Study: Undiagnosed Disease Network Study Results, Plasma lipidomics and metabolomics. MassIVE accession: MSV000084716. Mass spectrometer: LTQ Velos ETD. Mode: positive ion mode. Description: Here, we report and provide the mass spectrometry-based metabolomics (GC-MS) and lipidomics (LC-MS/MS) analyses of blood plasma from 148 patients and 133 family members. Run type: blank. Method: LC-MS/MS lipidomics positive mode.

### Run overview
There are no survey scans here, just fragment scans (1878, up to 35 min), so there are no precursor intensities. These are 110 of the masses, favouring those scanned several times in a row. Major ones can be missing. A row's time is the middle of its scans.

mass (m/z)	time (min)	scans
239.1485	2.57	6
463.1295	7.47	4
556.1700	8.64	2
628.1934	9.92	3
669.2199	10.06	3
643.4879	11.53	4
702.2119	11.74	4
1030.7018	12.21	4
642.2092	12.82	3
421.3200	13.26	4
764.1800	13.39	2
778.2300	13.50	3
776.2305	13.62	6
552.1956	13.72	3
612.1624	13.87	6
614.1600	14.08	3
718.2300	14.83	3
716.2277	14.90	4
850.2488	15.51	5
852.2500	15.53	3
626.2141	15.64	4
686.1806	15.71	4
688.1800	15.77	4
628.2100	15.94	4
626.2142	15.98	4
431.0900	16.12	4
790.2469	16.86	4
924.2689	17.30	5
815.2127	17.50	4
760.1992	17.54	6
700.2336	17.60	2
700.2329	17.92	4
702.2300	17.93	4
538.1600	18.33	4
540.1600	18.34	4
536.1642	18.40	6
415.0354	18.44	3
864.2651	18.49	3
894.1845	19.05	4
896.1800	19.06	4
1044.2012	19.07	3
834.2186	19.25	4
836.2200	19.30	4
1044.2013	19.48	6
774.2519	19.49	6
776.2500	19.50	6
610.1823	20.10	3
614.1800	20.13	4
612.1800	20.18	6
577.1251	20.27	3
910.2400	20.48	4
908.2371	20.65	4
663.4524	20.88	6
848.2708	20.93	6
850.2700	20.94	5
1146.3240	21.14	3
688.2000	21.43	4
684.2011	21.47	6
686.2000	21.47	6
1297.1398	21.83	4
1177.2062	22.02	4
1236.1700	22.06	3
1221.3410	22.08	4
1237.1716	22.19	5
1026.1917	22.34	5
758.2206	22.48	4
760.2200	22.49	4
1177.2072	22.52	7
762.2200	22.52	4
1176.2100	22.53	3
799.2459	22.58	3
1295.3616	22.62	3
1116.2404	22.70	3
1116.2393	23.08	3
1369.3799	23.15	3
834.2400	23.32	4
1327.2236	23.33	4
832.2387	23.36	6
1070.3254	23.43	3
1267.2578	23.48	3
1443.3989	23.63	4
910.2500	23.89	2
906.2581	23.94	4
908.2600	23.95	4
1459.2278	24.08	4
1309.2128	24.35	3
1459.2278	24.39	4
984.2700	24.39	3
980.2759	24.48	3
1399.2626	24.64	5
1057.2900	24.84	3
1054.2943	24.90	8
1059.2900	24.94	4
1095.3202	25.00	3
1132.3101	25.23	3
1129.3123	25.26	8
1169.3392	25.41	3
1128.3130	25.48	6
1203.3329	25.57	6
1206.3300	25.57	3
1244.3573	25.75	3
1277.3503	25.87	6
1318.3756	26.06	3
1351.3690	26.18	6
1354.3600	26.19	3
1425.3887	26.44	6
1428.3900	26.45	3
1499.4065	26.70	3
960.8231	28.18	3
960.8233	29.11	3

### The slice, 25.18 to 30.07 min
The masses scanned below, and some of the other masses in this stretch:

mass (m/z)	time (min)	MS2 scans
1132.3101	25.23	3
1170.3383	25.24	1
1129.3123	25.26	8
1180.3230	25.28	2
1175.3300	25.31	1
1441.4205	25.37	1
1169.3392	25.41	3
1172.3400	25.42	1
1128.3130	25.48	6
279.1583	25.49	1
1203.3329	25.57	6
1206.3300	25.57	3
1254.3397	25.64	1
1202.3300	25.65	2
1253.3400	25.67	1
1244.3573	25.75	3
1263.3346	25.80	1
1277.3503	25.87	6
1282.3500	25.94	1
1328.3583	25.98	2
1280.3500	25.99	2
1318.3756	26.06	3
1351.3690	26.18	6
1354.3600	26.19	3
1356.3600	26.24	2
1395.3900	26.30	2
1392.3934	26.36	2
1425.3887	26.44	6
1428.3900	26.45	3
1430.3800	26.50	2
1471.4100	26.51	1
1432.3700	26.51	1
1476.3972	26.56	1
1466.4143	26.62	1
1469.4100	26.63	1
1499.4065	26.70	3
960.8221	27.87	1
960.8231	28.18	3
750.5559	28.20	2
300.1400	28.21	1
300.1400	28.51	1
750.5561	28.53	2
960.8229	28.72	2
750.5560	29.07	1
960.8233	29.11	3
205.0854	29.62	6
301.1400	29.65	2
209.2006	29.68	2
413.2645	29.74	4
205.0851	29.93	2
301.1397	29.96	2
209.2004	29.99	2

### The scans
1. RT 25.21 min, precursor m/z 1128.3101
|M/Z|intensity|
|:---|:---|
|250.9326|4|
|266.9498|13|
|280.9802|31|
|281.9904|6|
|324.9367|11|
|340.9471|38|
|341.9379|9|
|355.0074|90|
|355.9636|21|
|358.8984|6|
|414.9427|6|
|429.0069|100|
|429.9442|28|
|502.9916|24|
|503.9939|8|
Likely siloxane background ion. This scan alone may not settle the call.

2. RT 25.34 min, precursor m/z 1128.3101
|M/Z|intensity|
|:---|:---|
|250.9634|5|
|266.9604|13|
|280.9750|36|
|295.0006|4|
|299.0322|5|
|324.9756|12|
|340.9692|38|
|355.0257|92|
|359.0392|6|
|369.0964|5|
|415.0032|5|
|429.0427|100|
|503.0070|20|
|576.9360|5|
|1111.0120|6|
Likely siloxane background ion. This scan alone may not settle the call.

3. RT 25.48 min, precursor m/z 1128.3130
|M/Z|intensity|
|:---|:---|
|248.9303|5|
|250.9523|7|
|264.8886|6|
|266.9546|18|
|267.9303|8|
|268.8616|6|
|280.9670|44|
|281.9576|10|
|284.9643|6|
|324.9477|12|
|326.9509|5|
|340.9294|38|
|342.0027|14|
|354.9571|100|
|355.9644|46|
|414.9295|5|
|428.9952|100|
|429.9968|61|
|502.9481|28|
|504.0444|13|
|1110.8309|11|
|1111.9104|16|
Likely siloxane background ion. This scan alone may not settle the call.

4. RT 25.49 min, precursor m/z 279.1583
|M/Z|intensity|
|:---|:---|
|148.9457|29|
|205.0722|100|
Composition C16H23O4+; not identified further. This scan alone may not settle the call. Much of the strong signal is not assigned to this ion.

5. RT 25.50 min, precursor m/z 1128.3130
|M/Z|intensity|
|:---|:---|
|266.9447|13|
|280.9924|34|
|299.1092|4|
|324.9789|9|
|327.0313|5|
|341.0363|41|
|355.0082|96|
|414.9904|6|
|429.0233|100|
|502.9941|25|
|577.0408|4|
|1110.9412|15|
Likely siloxane background ion. This scan alone may not settle the call.

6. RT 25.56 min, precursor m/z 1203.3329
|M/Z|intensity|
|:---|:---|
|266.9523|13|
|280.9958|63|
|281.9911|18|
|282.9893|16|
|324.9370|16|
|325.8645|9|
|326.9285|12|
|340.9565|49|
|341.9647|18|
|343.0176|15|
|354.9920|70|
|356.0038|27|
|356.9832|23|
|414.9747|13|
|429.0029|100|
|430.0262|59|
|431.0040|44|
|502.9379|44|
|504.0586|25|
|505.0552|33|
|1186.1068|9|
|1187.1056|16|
Likely siloxane background ion. This scan alone may not settle the call.

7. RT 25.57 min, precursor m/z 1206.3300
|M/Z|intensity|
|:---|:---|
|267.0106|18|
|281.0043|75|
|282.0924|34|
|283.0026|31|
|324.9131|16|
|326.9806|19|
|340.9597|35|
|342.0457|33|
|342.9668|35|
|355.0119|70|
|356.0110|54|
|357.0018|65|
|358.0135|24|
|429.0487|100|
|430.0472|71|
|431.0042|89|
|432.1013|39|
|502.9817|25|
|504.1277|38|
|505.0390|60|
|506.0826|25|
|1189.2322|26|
Likely siloxane background ion. This scan alone may not settle the call.

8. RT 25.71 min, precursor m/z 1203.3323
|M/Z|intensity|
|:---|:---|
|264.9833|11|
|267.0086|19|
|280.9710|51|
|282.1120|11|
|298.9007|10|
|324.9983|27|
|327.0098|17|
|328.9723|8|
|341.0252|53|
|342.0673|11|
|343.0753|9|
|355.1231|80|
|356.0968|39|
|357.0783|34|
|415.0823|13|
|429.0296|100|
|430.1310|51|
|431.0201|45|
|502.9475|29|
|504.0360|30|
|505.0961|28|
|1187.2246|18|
Likely siloxane background ion. This scan alone may not settle the call.

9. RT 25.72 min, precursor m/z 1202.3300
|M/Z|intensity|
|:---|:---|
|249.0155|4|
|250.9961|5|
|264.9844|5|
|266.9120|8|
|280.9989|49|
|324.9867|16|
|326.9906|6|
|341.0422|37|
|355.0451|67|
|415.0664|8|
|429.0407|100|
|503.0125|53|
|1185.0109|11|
Likely siloxane background ion. This scan alone may not settle the call.

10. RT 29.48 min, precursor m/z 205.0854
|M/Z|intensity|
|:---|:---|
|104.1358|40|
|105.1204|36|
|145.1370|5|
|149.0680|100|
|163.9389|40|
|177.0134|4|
Ion formula probably C12H13O3+. This scan alone may not settle the call. Much of the strong signal is not assigned to this ion.

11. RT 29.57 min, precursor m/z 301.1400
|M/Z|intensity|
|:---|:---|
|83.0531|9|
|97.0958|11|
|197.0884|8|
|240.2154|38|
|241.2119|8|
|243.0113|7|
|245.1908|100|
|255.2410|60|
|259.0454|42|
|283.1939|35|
Ion formula probably C16H22NaO4+. This scan alone may not settle the call.

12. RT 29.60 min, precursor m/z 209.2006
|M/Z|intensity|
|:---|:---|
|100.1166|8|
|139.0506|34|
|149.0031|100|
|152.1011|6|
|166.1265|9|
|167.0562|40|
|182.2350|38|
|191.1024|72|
Composition C13H25N2+; not identified further. This scan alone may not settle the call. Much of the strong signal is not assigned to this ion.

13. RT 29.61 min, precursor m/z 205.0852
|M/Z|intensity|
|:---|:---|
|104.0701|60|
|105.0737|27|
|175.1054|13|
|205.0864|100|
Ion formula probably C12H13O3+. This scan alone may not settle the call.

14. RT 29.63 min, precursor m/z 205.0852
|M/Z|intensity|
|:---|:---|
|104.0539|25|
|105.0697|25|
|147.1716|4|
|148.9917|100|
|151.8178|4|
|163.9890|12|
Composition C12H13O3+; not identified further. This scan alone may not settle the call. Much of the strong signal is not assigned to this ion.

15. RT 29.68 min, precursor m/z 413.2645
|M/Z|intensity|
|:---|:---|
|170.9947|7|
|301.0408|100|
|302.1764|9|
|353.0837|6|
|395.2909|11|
Ion formula probably C24H38NaO4+. This scan alone may not settle the call.

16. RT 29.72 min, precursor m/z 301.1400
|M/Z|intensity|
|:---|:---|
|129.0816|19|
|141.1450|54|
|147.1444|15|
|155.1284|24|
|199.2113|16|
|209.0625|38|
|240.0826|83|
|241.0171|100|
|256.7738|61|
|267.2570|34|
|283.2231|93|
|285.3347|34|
Ion formula probably C16H22NaO4+. This scan alone may not settle the call.

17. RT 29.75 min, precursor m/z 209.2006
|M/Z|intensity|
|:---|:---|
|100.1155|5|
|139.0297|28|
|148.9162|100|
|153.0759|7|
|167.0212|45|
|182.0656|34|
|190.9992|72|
Composition C13H25N2+; not identified further. This scan alone may not settle the call. Much of the strong signal is not assigned to this ion.

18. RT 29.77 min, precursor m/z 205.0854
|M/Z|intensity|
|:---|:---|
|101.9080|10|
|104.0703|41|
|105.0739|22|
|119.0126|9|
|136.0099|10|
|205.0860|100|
Ion formula probably C12H13O3+. This scan alone may not settle the call.

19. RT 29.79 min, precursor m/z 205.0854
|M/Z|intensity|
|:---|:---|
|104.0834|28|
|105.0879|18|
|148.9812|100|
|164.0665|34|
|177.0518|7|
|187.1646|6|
Ion formula probably C12H13O3+. This scan alone may not settle the call. Much of the strong signal is not assigned to this ion.

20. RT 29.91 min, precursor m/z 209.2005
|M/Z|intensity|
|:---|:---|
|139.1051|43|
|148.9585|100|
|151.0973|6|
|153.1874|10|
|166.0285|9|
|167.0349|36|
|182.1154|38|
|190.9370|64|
Composition C13H25N2+; not identified further. This scan alone may not settle the call. Much of the strong signal is not assigned to this ion.

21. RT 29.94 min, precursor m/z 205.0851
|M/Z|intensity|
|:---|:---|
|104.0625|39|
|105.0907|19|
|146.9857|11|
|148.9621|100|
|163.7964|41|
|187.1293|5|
Composition C12H13O3+; not identified further. This scan alone may not settle the call. Much of the strong signal is not assigned to this ion.

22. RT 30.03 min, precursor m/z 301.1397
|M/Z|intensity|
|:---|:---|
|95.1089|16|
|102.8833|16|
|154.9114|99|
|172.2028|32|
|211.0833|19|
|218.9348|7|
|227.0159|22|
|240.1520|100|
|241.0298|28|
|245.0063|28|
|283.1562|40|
Ion formula probably C16H22NaO4+. This scan alone may not settle the call.

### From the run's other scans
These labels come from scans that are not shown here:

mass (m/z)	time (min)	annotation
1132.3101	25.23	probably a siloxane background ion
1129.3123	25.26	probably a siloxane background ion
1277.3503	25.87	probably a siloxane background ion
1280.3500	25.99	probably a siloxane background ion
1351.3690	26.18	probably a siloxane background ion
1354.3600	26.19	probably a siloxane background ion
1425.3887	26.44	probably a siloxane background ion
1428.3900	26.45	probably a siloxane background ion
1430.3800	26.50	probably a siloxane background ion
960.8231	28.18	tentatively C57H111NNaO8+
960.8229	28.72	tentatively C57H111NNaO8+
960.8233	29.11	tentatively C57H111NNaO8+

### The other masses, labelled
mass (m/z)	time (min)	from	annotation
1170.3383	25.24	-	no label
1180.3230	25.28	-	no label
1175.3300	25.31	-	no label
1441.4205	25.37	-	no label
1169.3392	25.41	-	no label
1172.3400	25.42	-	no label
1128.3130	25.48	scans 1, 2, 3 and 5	probably a siloxane background ion
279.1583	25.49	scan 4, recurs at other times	probably C16H23O4+ (the spectrum may be mixed) (perhaps background, or a peak's tail)
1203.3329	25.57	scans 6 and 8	probably a siloxane background ion
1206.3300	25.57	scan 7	probably a siloxane background ion
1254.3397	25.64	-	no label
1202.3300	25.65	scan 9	probably a siloxane background ion
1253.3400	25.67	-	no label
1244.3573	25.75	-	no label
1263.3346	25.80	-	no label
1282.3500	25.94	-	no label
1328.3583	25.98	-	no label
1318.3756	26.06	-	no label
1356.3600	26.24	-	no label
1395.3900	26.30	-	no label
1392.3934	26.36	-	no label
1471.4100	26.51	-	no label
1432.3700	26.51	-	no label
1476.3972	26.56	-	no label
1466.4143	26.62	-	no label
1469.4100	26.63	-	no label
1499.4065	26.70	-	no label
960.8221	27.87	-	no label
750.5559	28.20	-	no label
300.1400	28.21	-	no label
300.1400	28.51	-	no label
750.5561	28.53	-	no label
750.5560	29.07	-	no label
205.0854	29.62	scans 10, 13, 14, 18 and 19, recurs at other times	tentatively C12H13O3+ (the spectrum may be mixed) (perhaps background, or a peak's tail)
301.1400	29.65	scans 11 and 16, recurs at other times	tentatively C16H22NaO4+ (perhaps background, or a peak's tail)
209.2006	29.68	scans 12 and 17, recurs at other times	probably C13H25N2+ (the spectrum may be mixed) (perhaps background, or a peak's tail)
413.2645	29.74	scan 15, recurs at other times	tentatively C24H38NaO4+ (perhaps background, or a peak's tail)
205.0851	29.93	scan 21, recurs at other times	probably C12H13O3+ (the spectrum may be mixed) (perhaps background, or a peak's tail)
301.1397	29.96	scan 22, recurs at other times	tentatively C16H22NaO4+ (perhaps background, or a peak's tail)
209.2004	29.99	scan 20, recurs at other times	probably C13H25N2+ (the spectrum may be mixed) (perhaps background, or a peak's tail)